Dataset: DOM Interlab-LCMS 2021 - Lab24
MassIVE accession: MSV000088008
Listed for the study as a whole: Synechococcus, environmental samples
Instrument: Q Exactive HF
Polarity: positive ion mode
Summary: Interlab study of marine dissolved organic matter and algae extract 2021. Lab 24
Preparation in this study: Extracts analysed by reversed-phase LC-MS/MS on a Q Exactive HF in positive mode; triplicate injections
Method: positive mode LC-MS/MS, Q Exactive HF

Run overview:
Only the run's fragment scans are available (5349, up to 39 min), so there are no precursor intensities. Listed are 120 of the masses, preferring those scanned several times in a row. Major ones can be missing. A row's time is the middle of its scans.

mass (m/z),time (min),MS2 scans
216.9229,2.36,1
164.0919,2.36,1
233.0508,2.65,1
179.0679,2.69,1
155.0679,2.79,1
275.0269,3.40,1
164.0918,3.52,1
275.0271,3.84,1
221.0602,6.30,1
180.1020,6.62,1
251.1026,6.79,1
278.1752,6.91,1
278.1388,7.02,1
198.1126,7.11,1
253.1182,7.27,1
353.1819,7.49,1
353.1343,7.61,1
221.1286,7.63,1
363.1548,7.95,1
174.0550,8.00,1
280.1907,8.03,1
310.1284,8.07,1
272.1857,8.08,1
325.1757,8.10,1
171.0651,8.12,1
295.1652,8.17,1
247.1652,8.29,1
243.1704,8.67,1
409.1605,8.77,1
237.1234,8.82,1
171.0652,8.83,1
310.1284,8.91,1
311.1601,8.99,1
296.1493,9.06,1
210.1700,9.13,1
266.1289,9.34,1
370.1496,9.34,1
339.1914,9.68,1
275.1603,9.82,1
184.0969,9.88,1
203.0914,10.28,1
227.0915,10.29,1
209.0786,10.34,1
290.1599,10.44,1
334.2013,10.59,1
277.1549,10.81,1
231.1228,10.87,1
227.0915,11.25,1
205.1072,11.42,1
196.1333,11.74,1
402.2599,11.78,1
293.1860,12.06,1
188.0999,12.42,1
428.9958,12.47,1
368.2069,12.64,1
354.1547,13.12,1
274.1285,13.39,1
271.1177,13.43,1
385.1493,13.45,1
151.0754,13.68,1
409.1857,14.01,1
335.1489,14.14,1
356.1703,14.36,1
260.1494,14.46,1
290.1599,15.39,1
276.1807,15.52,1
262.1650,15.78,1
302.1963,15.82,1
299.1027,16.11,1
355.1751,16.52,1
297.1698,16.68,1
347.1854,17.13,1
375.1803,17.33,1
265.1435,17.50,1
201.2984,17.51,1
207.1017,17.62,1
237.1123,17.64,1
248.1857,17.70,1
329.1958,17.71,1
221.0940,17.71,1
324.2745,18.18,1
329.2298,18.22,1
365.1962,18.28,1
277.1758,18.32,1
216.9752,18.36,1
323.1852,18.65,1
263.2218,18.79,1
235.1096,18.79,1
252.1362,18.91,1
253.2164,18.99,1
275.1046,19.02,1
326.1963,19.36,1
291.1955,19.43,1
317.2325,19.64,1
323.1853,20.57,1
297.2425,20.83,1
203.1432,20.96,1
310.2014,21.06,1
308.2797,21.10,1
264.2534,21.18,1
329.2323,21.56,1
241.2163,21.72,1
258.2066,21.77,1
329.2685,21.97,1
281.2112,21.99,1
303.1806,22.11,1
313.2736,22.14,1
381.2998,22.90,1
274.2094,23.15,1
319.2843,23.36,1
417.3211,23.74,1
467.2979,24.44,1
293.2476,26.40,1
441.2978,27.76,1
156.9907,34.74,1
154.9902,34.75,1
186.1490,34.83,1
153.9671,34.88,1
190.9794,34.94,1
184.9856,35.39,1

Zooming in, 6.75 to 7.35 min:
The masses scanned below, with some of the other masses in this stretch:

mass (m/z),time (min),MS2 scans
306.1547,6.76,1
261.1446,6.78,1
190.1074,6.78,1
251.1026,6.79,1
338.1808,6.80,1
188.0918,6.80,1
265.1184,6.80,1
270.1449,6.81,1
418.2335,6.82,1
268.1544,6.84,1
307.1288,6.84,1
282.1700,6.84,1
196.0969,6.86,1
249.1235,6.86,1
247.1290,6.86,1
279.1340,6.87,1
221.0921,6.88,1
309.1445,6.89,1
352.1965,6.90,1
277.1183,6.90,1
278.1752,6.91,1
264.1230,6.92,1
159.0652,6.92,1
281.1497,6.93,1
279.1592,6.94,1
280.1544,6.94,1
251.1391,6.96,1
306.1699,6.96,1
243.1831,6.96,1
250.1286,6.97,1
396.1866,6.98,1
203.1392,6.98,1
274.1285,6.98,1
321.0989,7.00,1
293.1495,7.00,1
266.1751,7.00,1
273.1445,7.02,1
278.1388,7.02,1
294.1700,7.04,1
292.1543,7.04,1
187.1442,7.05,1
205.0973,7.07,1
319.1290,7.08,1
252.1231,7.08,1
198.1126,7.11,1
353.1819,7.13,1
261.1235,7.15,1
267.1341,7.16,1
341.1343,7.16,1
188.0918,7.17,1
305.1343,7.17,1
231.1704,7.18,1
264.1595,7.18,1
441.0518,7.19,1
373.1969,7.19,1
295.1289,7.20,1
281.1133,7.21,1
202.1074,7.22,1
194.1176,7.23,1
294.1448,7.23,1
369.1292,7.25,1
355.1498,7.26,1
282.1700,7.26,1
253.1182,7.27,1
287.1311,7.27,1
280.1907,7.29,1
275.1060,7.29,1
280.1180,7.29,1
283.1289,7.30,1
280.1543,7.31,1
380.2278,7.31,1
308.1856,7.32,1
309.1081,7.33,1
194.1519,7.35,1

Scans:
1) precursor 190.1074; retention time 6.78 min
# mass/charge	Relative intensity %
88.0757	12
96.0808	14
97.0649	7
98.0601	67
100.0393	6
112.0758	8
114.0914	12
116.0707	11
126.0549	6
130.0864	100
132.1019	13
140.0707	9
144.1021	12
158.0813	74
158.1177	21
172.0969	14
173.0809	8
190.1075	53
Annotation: Composition C8H16NO4+; not identified further.
Annotated peaks:
  m/z 190.1075 C8H16NO4+ precursor
  m/z 173.0809 C8H13O4+ (loss of NH3)
  m/z 172.0969 C8H14NO3+ (loss of H2O)
  m/z 158.0813 C7H12NO3+ (loss of CH4O)
  m/z 144.1021 C7H14NO2+ (loss of CH2O2)
  m/z 140.0707 C7H10NO2+
  m/z 132.1019 C6H14NO2+ (loss of C2H2O2)
  m/z 130.0864 C6H12NO2+ (loss of C2H4O2)
  m/z 126.0549 C6H8NO2+
  m/z 116.0707 C5H10NO2+ (loss of C3H6O2)
  m/z 114.0914 C6H12NO+ (loss of C2H4O3)
  m/z 112.0758 C6H10NO+ (loss of C2H6O3)
  m/z 100.0393 C4H6NO2+ (loss of C4H10O2)
  m/z 98.0601 C5H8NO+ (loss of C3H8O3)
  m/z 97.0649 C6H9O+ (loss of C2H7NO3)
  m/z 96.0808 C6H10N+ (loss of C2H6O4)
  m/z 88.0757 C4H10NO+

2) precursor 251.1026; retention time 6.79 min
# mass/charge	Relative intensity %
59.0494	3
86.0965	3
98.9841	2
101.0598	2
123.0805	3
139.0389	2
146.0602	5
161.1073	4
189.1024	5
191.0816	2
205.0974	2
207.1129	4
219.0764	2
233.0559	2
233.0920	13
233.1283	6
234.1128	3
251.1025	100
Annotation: Composition C12H15N2O4+; not identified further.
Annotated peaks:
  m/z 251.1025 C12H15N2O4+ precursor
  m/z 233.0920 C12H13N2O3+ (loss of H2O)
  m/z 219.0764 C11H11N2O3+ (loss of CH4O)
  m/z 207.1129 C11H15N2O2+ (loss of CO2)
  m/z 205.0974 C11H13N2O2+ (loss of CH2O2)
  m/z 191.0816 C10H11N2O2+ (loss of C2H4O2)
  m/z 189.1024 C11H13N2O+ (loss of CH2O3)
  m/z 161.1073 C10H13N2+ (loss of C2H2O4)
  m/z 146.0602 C9H8NO+
  m/z 139.0389 C7H7O3+
  m/z 123.0805 C8H11O+
  m/z 101.0598 C5H9O2+
  m/z 59.0494 C3H7O+

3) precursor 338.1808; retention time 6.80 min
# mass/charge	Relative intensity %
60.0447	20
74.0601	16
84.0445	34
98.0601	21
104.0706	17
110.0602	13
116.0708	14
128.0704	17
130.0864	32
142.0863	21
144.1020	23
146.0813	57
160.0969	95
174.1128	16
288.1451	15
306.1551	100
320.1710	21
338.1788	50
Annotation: Composition C14H28NO8+; not identified further. Likely class: Organooxygen compounds.
Annotated peaks:
  m/z 338.1788 C14H28NO8+ precursor
  m/z 320.1710 C14H26NO7+ (loss of H2O)
  m/z 306.1551 C13H24NO7+ (loss of CH4O)
  m/z 288.1451 C13H22NO6+
  m/z 174.1128 C8H16NO3+
  m/z 160.0969 C7H14NO3+
  m/z 146.0813 C6H12NO3+
  m/z 144.1020 C7H14NO2+
  m/z 142.0863 C7H12NO2+
  m/z 130.0864 C6H12NO2+
  m/z 128.0704 C6H10NO2+
  m/z 116.0708 C5H10NO2+
  m/z 110.0602 C6H8NO+
  m/z 104.0706 C4H10NO2+
  m/z 98.0601 C5H8NO+
  m/z 84.0445 C4H6NO+
  m/z 74.0601 C3H8NO+
  m/z 60.0447 C2H6NO+

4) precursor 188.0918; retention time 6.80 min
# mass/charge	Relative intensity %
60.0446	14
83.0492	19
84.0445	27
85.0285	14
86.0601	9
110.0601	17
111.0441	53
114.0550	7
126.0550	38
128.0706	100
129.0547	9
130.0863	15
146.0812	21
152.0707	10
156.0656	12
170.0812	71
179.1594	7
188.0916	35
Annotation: Composition C8H14NO4+; not identified further. Likely class: Organooxygen compounds. Possibly formed in the source.
Annotated peaks:
  m/z 188.0916 C8H14NO4+ precursor
  m/z 170.0812 C8H12NO3+ (loss of H2O)
  m/z 156.0656 C7H10NO3+ (loss of CH4O)
  m/z 152.0707 C8H10NO2+ (loss of 2 H2O)
  m/z 146.0812 C6H12NO3+ (loss of C2H2O)
  m/z 130.0863 C6H12NO2+ (loss of C2H2O2)
  m/z 129.0547 C6H9O3+ (loss of C2H5NO)
  m/z 128.0706 C6H10NO2+ (loss of C2H4O2)
  m/z 126.0550 C6H8NO2+ (loss of C2H6O2)
  m/z 114.0550 C5H8NO2+ (loss of C3H6O2)
  m/z 111.0441 C6H7O2+ (loss of C2H7NO2)
  m/z 110.0601 C6H8NO+ (loss of C2H6O3)
  m/z 86.0601 C4H8NO+
  m/z 85.0285 C4H5O2+
  m/z 84.0445 C4H6NO+
  m/z 83.0492 C5H7O+
  m/z 60.0446 C2H6NO+

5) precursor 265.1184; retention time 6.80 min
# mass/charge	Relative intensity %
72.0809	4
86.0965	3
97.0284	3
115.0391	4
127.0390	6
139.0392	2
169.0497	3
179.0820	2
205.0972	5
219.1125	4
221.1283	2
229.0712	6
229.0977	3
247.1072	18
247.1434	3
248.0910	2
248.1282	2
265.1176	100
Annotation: Composition C13H17N2O4+; not identified further.
Annotated peaks:
  m/z 265.1176 C13H17N2O4+ precursor
  m/z 247.1072 C13H15N2O3+ (loss of H2O)
  m/z 229.0977 C13H13N2O2+ (loss of 2 H2O)
  m/z 221.1283 C12H17N2O2+ (loss of CO2)
  m/z 219.1125 C12H15N2O2+ (loss of CH2O2)
  m/z 205.0972 C11H13N2O2+ (loss of C2H4O2)
  m/z 179.0820 C9H11N2O2+ (loss of C4H6O2)
  m/z 169.0497 C8H9O4+ (loss of C5H8N2)
  m/z 139.0392 C7H7O3+
  m/z 127.0390 C6H7O3+
  m/z 115.0391 C5H7O3+
  m/z 97.0284 C5H5O2+
  m/z 86.0965 C5H12N+
  m/z 72.0809 C4H10N+

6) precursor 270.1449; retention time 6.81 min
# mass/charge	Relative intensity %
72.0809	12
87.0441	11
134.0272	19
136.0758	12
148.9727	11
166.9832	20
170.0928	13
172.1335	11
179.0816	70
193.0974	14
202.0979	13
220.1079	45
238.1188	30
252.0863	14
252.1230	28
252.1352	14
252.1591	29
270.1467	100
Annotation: Ion formula probably C12H20N3O4+.
Annotated peaks:
  m/z 270.1467 C12H20N3O4+ precursor
  m/z 252.1352 C12H18N3O3+ (loss of H2O)
  m/z 238.1188 C11H16N3O3+ (loss of CH4O)
  m/z 220.1079 C11H14N3O2+
  m/z 202.0979 C11H12N3O+
  m/z 193.0974 C10H13N2O2+ (loss of C2H7NO2)
  m/z 179.0816 C9H11N2O2+ (loss of C3H9NO2)
  m/z 172.1335 C9H18NO2+ (loss of C3H2N2O2)
  m/z 170.0928 C7H12N3O2+
  m/z 136.0758 C8H10NO+
  m/z 87.0441 C4H7O2+
  m/z 72.0809 C4H10N+

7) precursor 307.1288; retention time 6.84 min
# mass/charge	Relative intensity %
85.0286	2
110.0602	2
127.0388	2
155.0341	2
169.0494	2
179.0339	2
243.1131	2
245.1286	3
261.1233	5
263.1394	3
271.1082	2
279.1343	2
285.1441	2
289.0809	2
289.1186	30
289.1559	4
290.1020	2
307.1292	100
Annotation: Composition C15H19N2O5+; not identified further.
Annotated peaks:
  m/z 307.1292 C15H19N2O5+ precursor
  m/z 290.1020 C15H16NO5+ (loss of NH3)
  m/z 289.1186 C15H17N2O4+ (loss of H2O)
  m/z 279.1343 C14H19N2O4+ (loss of CO)
  m/z 271.1082 C15H15N2O3+ (loss of 2 H2O)
  m/z 263.1394 C14H19N2O3+ (loss of CO2)
  m/z 261.1233 C14H17N2O3+ (loss of CH2O2)
  m/z 245.1286 C14H17N2O2+ (loss of CH2O3)
  m/z 243.1131 C14H15N2O2+ (loss of CH2O2 + H2O)
  m/z 179.0339 C9H7O4+
  m/z 169.0494 C8H9O4+
  m/z 155.0341 C7H7O4+
  m/z 127.0388 C6H7O3+
  m/z 110.0602 C6H8NO+
  m/z 85.0286 C4H5O2+

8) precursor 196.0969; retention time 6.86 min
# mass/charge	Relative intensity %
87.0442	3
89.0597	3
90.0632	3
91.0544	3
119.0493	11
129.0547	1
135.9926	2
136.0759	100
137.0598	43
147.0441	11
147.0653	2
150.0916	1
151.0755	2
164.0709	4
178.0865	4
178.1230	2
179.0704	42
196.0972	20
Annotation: Putatively Tyrosine methyl ester (C10H13NO3, [M+H]+): COC(=O)C(N)Cc1ccc(O)cc1. Class: Organic acids and derivatives / Carboxylic acids and derivatives.
Annotated peaks:
  m/z 196.0972 C10H14NO3+ precursor
  m/z 179.0704 C10H11O3+ (loss of NH3)
  m/z 151.0755 C9H11O2+ (loss of CH3NO)
  m/z 147.0441 C9H7O2+
  m/z 137.0598 C8H9O2+ (loss of C2H5NO)
  m/z 136.0759 C8H10NO+ tyrosine immonium
  m/z 119.0493 C8H7O+ (loss of C2H7NO2)
  m/z 91.0544 C7H7+ benzyl/tropylium

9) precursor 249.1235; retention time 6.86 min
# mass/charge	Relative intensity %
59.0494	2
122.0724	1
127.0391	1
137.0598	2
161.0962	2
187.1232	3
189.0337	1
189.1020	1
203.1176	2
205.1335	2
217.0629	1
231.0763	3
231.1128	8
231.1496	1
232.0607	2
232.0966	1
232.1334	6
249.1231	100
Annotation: Ion formula probably C13H17N2O3+.
Annotated peaks:
  m/z 249.1231 C13H17N2O3+ precursor
  m/z 232.0966 C13H14NO3+ (loss of NH3)
  m/z 231.1128 C13H15N2O2+ (loss of H2O)
  m/z 205.1335 C12H17N2O+ (loss of CO2)
  m/z 203.1176 C12H15N2O+ (loss of CH2O2)
  m/z 189.1020 C11H13N2O+ (loss of C2H4O2)
  m/z 187.1232 C12H15N2+ (loss of CH2O3)
  m/z 161.0962 C11H13O+ (loss of C2H4N2O2)
  m/z 137.0598 C8H9O2+
  m/z 127.0391 C6H7O3+
  m/z 122.0724 C8H10O+•
  m/z 59.0494 C3H7O+

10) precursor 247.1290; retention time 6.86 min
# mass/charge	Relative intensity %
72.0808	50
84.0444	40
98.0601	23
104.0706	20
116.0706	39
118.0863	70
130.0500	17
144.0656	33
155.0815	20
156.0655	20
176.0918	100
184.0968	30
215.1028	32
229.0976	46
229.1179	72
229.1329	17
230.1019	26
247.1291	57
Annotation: Likely formula C10H18N2O5 ([M+H]+, ion C10H19N2O5+).
Annotated peaks:
  m/z 247.1291 C10H19N2O5+ precursor
  m/z 230.1019 C10H16NO5+ (loss of NH3)
  m/z 229.1179 C10H17N2O4+ (loss of H2O)
  m/z 215.1028 C9H15N2O4+ (loss of CH4O)
  m/z 184.0968 C9H14NO3+ (loss of CH5NO2)
  m/z 176.0918 C7H14NO4+ (loss of C3H5NO)
  m/z 156.0655 C7H10NO3+ (loss of C3H9NO2)
  m/z 155.0815 C7H11N2O2+ (loss of C3H8O3)
  m/z 144.0656 C6H10NO3+
  m/z 130.0500 C5H8NO3+
  m/z 118.0863 C5H12NO2+
  m/z 116.0706 C5H10NO2+
  m/z 104.0706 C4H10NO2+
  m/z 98.0601 C5H8NO+
  m/z 84.0444 C4H6NO+
  m/z 72.0808 C4H10N+

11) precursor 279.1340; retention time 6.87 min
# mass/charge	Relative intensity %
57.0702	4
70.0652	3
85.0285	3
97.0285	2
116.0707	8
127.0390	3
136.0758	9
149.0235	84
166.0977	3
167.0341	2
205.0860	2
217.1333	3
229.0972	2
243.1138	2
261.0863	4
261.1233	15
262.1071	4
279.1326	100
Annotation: Composition C14H19N2O4+; not identified further.
Annotated peaks:
  m/z 279.1326 C14H19N2O4+ precursor
  m/z 262.1071 C14H16NO4+ (loss of NH3)
  m/z 261.1233 C14H17N2O3+ (loss of H2O)
  m/z 149.0235 C8H5O3+
  m/z 136.0758 C8H10NO+
  m/z 127.0390 C6H7O3+
  m/z 116.0707 C5H10NO2+
  m/z 57.0702 C4H9+

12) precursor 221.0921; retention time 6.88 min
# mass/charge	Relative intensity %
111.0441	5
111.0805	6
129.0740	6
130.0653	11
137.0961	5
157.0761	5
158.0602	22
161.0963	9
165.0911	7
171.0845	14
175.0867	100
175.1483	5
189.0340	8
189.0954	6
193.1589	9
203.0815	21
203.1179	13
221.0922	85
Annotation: Likely formula C11H12N2O3 ([M+H]+, ion C11H13N2O3+).
Possible structures for C11H12N2O3 [M+H]+ (probability):
  Oxindolylalanine, NC(CC1C(=O)Nc2ccccc21)C(=O)O (0.47)
  other (0.53)
Annotated peaks:
  m/z 221.0922 C11H13N2O3+ precursor
  m/z 203.0815 C11H11N2O2+ (loss of H2O)
  m/z 175.0867 C10H11N2O+ (loss of CH2O2)
  m/z 165.0911 C10H13O2+ (loss of CN2O)
  m/z 158.0602 C10H8NO+ (loss of CH5NO2)
  m/z 157.0761 C10H9N2+ (loss of CH2O2 + H2O)
  m/z 137.0961 C9H13O+ (loss of C2N2O2)
  m/z 130.0653 C9H8N+ (loss of C2H5NO3)
  m/z 111.0805 C7H11O+
  m/z 111.0441 C6H7O2+

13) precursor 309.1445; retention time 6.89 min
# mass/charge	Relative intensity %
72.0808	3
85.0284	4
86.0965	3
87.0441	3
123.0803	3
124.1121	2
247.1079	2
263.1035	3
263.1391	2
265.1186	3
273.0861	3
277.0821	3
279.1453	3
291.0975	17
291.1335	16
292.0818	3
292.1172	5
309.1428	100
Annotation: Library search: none. No confident formula. Losses from the precursor: NH3 to 292.1172, H2O to 291.1335, CH2O2 to 263.1391, C2H6O to 263.1035. Small ions: 124.1121 C8H14N+, 123.0803 C8H11O+, 87.0441 C4H7O2+, 86.0965 C5H12N+, 85.0284 C4H5O2+, 72.0808 C4H10N+. Often a marker: 86.0965 (leucine or isoleucine immonium); isomers are possible.

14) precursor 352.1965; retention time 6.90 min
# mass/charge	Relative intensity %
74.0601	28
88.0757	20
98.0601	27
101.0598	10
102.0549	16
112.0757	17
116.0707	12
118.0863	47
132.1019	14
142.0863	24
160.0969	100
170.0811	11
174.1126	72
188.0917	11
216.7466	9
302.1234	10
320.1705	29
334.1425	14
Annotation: Likely formula C15H29NO8 ([M+H]+, ion C15H30NO8+). Likely class: Organooxygen compounds.
Annotated peaks:
  m/z 320.1705 C14H26NO7+ (loss of CH4O)
  m/z 188.0917 C8H14NO4+
  m/z 174.1126 C8H16NO3+
  m/z 170.0811 C8H12NO3+
  m/z 160.0969 C7H14NO3+
  m/z 142.0863 C7H12NO2+
  m/z 132.1019 C6H14NO2+
  m/z 118.0863 C5H12NO2+
  m/z 116.0707 C5H10NO2+
  m/z 112.0757 C6H10NO+
  m/z 102.0549 C4H8NO2+
  m/z 101.0598 C5H9O2+
  m/z 98.0601 C5H8NO+
  m/z 88.0757 C4H10NO+
  m/z 74.0601 C3H8NO+

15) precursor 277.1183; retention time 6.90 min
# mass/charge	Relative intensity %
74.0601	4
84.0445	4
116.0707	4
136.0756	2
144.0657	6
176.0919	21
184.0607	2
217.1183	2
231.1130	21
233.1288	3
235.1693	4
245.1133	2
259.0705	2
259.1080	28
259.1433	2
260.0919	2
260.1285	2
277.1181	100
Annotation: Likely formula C14H16N2O4 ([M+H]+, ion C14H17N2O4+).
Annotated peaks:
  m/z 277.1181 C14H17N2O4+ precursor
  m/z 260.0919 C14H14NO4+ (loss of NH3)
  m/z 259.1080 C14H15N2O3+ (loss of H2O)
  m/z 233.1288 C13H17N2O2+ (loss of CO2)
  m/z 231.1130 C13H15N2O2+ (loss of CH2O2)
  m/z 184.0607 C8H10NO4+ (loss of C6H7N)
  m/z 144.0657 C6H10NO3+
  m/z 136.0756 C8H10NO+
  m/z 116.0707 C5H10NO2+
  m/z 84.0445 C4H6NO+
  m/z 74.0601 C3H8NO+

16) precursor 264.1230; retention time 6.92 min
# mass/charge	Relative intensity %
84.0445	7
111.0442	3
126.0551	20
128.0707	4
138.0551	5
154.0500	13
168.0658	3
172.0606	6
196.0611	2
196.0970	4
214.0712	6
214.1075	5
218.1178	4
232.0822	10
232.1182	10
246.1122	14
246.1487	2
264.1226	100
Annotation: Composition C14H18NO4+; not identified further.
Annotated peaks:
  m/z 264.1226 C14H18NO4+ precursor
  m/z 246.1122 C14H16NO3+ (loss of H2O)
  m/z 218.1178 C13H16NO2+ (loss of CH2O2)
  m/z 214.1075 C10H16NO4+ (loss of C4H2)
  m/z 196.0970 C10H14NO3+ (loss of C4H4O)
  m/z 196.0611 C9H10NO4+ (loss of C5H8)
  m/z 172.0606 C7H10NO4+ (loss of C7H8)
  m/z 168.0658 C8H10NO3+ (loss of C6H8O)
  m/z 154.0500 C7H8NO3+
  m/z 138.0551 C7H8NO2+
  m/z 128.0707 C6H10NO2+
  m/z 126.0551 C6H8NO2+
  m/z 111.0442 C6H7O2+
  m/z 84.0445 C4H6NO+

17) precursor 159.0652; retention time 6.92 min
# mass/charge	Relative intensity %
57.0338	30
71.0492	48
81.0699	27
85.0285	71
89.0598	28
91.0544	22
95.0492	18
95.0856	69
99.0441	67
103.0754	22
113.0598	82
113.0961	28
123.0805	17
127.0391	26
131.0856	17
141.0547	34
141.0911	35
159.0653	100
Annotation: Composition C7H11O4+; not identified further.
Annotated peaks:
  m/z 159.0653 C7H11O4+ precursor
  m/z 141.0547 C7H9O3+ (loss of H2O)
  m/z 127.0391 C6H7O3+ (loss of CH4O)
  m/z 113.0598 C6H9O2+ (loss of CH2O2)
  m/z 103.0754 C5H11O2+ (loss of C2O2)
  m/z 99.0441 C5H7O2+ (loss of C2H4O2)
  m/z 95.0492 C6H7O+ (loss of CH2O2 + H2O)
  m/z 89.0598 C4H9O2+ (loss of C3H2O2)
  m/z 85.0285 C4H5O2+ (loss of C3H6O2)
  m/z 81.0699 C6H9+ (loss of CH2O4)
  m/z 71.0492 C4H7O+ (loss of C3H4O3)
  m/z 57.0338 C3H5O+

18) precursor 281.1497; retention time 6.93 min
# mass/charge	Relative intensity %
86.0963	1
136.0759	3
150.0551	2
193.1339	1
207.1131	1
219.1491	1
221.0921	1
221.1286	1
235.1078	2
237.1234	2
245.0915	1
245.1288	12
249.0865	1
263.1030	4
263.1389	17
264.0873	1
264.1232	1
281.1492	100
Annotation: Composition C14H21N2O4+; not identified further.
Annotated peaks:
  m/z 281.1492 C14H21N2O4+ precursor
  m/z 264.1232 C14H18NO4+ (loss of NH3)
  m/z 263.1389 C14H19N2O3+ (loss of H2O)
  m/z 245.1288 C14H17N2O2+ (loss of 2 H2O)
  m/z 237.1234 C12H17N2O3+ (loss of C2H4O)
  m/z 235.1078 C12H15N2O3+ (loss of C2H6O)
  m/z 221.1286 C12H17N2O2+ (loss of C2H4O2)
  m/z 221.0921 C11H13N2O3+ (loss of C3H8O)
  m/z 219.1491 C13H19N2O+ (loss of CH2O3)
  m/z 207.1131 C11H15N2O2+ (loss of C3H6O2)
  m/z 193.1339 C11H17N2O+ (loss of C3H4O3)
  m/z 150.0551 C8H8NO2+
  m/z 136.0759 C8H10NO+
  m/z 86.0963 C5H12N+

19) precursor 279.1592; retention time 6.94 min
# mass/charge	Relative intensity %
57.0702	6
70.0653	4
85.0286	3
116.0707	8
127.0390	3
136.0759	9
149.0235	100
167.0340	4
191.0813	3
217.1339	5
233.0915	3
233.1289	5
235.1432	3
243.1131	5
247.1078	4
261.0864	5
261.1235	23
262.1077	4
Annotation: Likely formula C16H22O4 ([M+H]+, ion C16H23O4+). Likely class: Benzene and substituted derivatives.
Possible structures for C16H22O4 [M+H]+ (probability):
  Dibutyl phthalate, CCCCOC(=O)c1ccccc1C(=O)OCCCC (0.32)
  Octyl hydrogen phthalate, CCCCCCCCOC(=O)c1ccccc1C(=O)O (0.08)
  Diisobutyl phthalate, CC(C)COC(=O)c1ccccc1C(=O)OCC(C)C (0.04)
  Butyl isobutyl phthalate, CCCCOC(=O)c1ccccc1C(=O)OCC(C)C (0.04)
  other (0.52)
Annotated peaks:
  m/z 149.0235 C8H5O3+
  m/z 57.0702 C4H9+

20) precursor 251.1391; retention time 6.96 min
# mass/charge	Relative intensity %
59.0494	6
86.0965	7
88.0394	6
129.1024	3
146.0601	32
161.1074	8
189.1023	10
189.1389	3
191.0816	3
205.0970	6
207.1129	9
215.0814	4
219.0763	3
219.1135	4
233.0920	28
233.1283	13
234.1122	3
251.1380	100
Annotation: Likely formula C13H18N2O3 ([M+H]+, ion C13H19N2O3+).
Annotated peaks:
  m/z 251.1380 C13H19N2O3+ precursor
  m/z 234.1122 C13H16NO3+ (loss of NH3)
  m/z 233.1283 C13H17N2O2+ (loss of H2O)
  m/z 219.1135 C12H15N2O2+ (loss of CH4O)
  m/z 207.1129 C11H15N2O2+ (loss of C2H4O)
  m/z 205.0970 C11H13N2O2+ (loss of C2H6O)
  m/z 191.0816 C10H11N2O2+ (loss of C3H8O)
  m/z 189.1389 C12H17N2+ (loss of CH2O3)
  m/z 189.1023 C11H13N2O+ (loss of C2H6O2)
  m/z 161.1074 C10H13N2+ (loss of C3H6O3)
  m/z 146.0601 C9H8NO+
  m/z 129.1024 C6H13N2O+
  m/z 88.0394 C3H6NO2+
  m/z 86.0965 C5H12N+
  m/z 59.0494 C3H7O+

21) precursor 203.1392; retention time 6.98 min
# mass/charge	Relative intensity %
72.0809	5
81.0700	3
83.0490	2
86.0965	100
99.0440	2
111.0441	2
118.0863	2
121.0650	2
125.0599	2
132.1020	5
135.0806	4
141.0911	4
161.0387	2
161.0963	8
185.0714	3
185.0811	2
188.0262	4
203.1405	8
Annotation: Likely formula C9H18N2O3 ([M+H]+, ion C9H19N2O3+). Likely class: Carboxylic acids and derivatives.
Possible structures for C9H18N2O3 [M+H]+ (probability):
  Ala-Ile, CCC(C)C(NC(=O)C(C)N)C(=O)O (0.23)
  Ala-Leu, CC(C)CC(NC(=O)C(C)N)C(=O)O (0.04)
  other (0.73)
Annotated peaks:
  m/z 203.1405 C9H19N2O3+ precursor
  m/z 132.1020 C6H14NO2+ (loss of C3H5NO)
  m/z 86.0965 C5H12N+
  m/z 72.0809 C4H10N+

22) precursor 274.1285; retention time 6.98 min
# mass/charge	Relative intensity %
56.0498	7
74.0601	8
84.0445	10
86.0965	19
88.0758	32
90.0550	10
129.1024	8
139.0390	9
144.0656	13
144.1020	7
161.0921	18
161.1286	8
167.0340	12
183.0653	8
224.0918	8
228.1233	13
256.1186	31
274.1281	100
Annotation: Composition C12H20NO6+; not identified further.
Annotated peaks:
  m/z 274.1281 C12H20NO6+ precursor
  m/z 256.1186 C12H18NO5+ (loss of H2O)
  m/z 228.1233 C11H18NO4+ (loss of CH2O2)
  m/z 224.0918 C11H14NO4+
  m/z 183.0653 C9H11O4+ (loss of C3H9NO2)
  m/z 144.1020 C7H14NO2+
  m/z 144.0656 C6H10NO3+
  m/z 139.0390 C7H7O3+
  m/z 90.0550 C3H8NO2+
  m/z 88.0758 C4H10NO+
  m/z 86.0965 C5H12N+
  m/z 84.0445 C4H6NO+
  m/z 74.0601 C3H8NO+
  m/z 56.0498 C3H6N+

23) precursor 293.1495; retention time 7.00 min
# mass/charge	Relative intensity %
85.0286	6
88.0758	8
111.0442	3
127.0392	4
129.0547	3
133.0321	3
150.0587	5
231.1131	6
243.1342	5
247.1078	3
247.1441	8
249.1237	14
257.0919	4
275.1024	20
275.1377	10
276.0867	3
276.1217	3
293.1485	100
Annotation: Ion formula probably C15H21N2O4+.
Annotated peaks:
  m/z 293.1485 C15H21N2O4+ precursor
  m/z 249.1237 C13H17N2O3+ (loss of C2H4O)
  m/z 247.1441 C14H19N2O2+ (loss of CH2O2)
  m/z 247.1078 C13H15N2O3+ (loss of C2H6O)
  m/z 243.1342 C11H19N2O4+ (loss of C4H2)
  m/z 231.1131 C13H15N2O2+ (loss of C2H6O2)
  m/z 129.0547 C6H9O3+
  m/z 127.0392 C6H7O3+
  m/z 111.0442 C6H7O2+
  m/z 88.0758 C4H10NO+
  m/z 85.0286 C4H5O2+

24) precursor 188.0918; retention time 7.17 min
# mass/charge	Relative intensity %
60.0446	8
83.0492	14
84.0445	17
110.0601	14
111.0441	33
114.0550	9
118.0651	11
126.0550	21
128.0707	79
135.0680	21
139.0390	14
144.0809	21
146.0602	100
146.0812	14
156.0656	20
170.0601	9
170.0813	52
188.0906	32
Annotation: Composition C8H14NO4+; not identified further.
Annotated peaks:
  m/z 188.0906 C8H14NO4+ precursor
  m/z 170.0813 C8H12NO3+ (loss of H2O)
  m/z 156.0656 C7H10NO3+ (loss of CH4O)
  m/z 146.0812 C6H12NO3+ (loss of C2H2O)
  m/z 139.0390 C7H7O3+
  m/z 135.0680 C8H9NO+•
  m/z 128.0707 C6H10NO2+ (loss of C2H4O2)
  m/z 126.0550 C6H8NO2+ (loss of C2H6O2)
  m/z 114.0550 C5H8NO2+ (loss of C3H6O2)
  m/z 111.0441 C6H7O2+ (loss of C2H7NO2)
  m/z 110.0601 C6H8NO+ (loss of C2H6O3)
  m/z 84.0445 C4H6NO+
  m/z 83.0492 C5H7O+
  m/z 60.0446 C2H6NO+

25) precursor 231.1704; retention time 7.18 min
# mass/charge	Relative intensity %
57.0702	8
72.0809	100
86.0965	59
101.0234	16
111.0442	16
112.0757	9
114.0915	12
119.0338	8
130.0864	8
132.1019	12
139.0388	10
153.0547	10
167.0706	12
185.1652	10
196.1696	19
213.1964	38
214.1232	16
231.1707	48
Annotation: Likely formula C11H22N2O3 ([M+H]+, ion C11H23N2O3+). Likely class: Carboxylic acids and derivatives.
Annotated peaks:
  m/z 231.1707 C11H23N2O3+ precursor
  m/z 185.1652 C10H21N2O+ (loss of CH2O2)
  m/z 132.1019 C6H14NO2+ (loss of C5H9NO)
  m/z 130.0864 C6H12NO2+
  m/z 114.0915 C6H12NO+
  m/z 112.0757 C6H10NO+
  m/z 111.0442 C6H7O2+
  m/z 101.0234 C4H5O3+
  m/z 86.0965 C5H12N+
  m/z 72.0809 C4H10N+
  m/z 57.0702 C4H9+

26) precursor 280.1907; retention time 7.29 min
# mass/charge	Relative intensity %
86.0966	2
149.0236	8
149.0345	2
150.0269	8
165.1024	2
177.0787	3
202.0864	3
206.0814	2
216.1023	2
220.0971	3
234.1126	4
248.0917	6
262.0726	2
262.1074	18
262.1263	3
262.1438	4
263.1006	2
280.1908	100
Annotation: Ion formula probably C16H26NO3+. The call may need more than this one scan.

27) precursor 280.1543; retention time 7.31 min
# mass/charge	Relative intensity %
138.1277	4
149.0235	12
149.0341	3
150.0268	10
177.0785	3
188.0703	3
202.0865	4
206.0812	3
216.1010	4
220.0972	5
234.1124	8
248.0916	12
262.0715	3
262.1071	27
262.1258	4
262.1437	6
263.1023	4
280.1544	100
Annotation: Ion formula probably C15H22NO4+.

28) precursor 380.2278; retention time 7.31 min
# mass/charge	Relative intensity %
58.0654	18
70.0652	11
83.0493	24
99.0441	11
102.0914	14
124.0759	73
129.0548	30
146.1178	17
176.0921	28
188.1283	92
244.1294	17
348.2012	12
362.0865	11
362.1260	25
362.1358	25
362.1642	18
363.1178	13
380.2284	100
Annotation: Ion formula probably C17H34NO8+.
Annotated peaks:
  m/z 380.2284 C17H34NO8+ precursor
  m/z 348.2012 C16H30NO7+ (loss of CH4O)
  m/z 188.1283 C9H18NO3+
  m/z 176.0921 C7H14NO4+
  m/z 146.1178 C7H16NO2+
  m/z 129.0548 C6H9O3+
  m/z 124.0759 C7H10NO+
  m/z 102.0914 C5H12NO+
  m/z 99.0441 C5H7O2+
  m/z 83.0493 C5H7O+
  m/z 70.0652 C4H8N+
  m/z 58.0654 C3H8N+

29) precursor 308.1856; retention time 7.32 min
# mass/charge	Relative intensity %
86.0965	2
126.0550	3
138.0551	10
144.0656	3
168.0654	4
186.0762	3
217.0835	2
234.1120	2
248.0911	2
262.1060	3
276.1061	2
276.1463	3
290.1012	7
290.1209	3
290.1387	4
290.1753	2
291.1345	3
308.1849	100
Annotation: Ion formula probably C17H26NO4+. The call may need more than this one scan.
Annotated peaks:
  m/z 308.1849 C17H26NO4+ precursor
  m/z 290.1753 C17H24NO3+ (loss of H2O)
  m/z 234.1120 C13H16NO3+ (loss of C4H10O)
  m/z 186.0762 C8H12NO4+
  m/z 168.0654 C8H10NO3+

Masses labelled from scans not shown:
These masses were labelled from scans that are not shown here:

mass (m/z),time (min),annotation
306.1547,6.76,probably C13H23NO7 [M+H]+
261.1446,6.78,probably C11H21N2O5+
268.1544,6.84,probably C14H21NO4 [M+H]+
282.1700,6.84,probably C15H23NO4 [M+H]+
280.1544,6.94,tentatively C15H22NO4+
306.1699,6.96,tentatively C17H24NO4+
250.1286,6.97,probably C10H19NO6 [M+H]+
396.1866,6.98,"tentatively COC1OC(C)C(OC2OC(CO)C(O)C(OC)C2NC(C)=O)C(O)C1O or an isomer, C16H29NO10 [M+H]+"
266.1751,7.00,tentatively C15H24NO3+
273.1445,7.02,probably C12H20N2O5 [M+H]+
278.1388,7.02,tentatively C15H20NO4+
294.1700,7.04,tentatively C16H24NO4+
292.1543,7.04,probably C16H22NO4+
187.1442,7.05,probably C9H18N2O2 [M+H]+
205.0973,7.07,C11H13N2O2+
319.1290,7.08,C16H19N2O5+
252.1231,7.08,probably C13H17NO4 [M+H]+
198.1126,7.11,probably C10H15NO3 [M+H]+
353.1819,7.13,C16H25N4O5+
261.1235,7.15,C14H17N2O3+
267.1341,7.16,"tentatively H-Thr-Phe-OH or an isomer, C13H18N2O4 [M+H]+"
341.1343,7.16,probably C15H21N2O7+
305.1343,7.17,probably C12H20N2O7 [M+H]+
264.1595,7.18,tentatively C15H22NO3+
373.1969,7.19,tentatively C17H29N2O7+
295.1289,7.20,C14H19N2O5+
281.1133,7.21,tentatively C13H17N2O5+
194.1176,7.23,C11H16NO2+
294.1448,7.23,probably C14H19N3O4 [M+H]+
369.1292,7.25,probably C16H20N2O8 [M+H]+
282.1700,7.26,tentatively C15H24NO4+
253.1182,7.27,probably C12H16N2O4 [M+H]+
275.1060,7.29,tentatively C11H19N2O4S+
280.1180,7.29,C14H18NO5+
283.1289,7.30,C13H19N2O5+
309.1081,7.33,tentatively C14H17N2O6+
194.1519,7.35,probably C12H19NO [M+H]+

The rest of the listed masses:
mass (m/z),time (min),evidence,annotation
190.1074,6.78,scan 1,C8H16NO4+
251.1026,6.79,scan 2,C12H15N2O4+
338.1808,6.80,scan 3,C14H28NO8+
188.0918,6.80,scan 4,C8H14NO4+
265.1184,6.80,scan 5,C13H17N2O4+
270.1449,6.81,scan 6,tentatively C12H20N3O4+
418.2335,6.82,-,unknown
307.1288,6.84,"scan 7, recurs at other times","C15H19N2O5+ (perhaps background, or a peak's tail)"
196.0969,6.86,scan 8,"putatively Tyrosine methyl ester, C10H13NO3 [M+H]+"
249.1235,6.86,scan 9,tentatively C13H17N2O3+
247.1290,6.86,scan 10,probably C10H18N2O5 [M+H]+
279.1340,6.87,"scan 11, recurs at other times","C14H19N2O4+ (perhaps background, or a peak's tail)"
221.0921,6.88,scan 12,probably C11H12N2O3 [M+H]+
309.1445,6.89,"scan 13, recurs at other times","unknown (perhaps background, or a peak's tail)"
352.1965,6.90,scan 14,probably C15H29NO8 [M+H]+
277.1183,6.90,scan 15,probably C14H16N2O4 [M+H]+
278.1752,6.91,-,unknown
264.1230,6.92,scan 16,C14H18NO4+
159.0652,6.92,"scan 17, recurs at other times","C7H11O4+ (perhaps background, or a peak's tail)"
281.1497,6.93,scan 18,C14H21N2O4+
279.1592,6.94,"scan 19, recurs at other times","probably C16H22O4 [M+H]+ (perhaps background, or a peak's tail)"
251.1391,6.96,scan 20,probably C13H18N2O3 [M+H]+
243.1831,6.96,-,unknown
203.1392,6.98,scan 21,probably C9H18N2O3 [M+H]+
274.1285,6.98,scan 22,C12H20NO6+
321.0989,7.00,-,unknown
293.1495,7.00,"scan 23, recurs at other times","tentatively C15H21N2O4+ (perhaps background, or a peak's tail)"
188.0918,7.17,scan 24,C8H14NO4+
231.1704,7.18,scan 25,probably C11H22N2O3 [M+H]+
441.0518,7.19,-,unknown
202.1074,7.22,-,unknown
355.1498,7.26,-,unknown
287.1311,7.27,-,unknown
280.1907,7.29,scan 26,tentatively C16H26NO3+
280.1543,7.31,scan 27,tentatively C15H22NO4+
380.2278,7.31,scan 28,tentatively C17H34NO8+
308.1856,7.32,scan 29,tentatively C17H26NO4+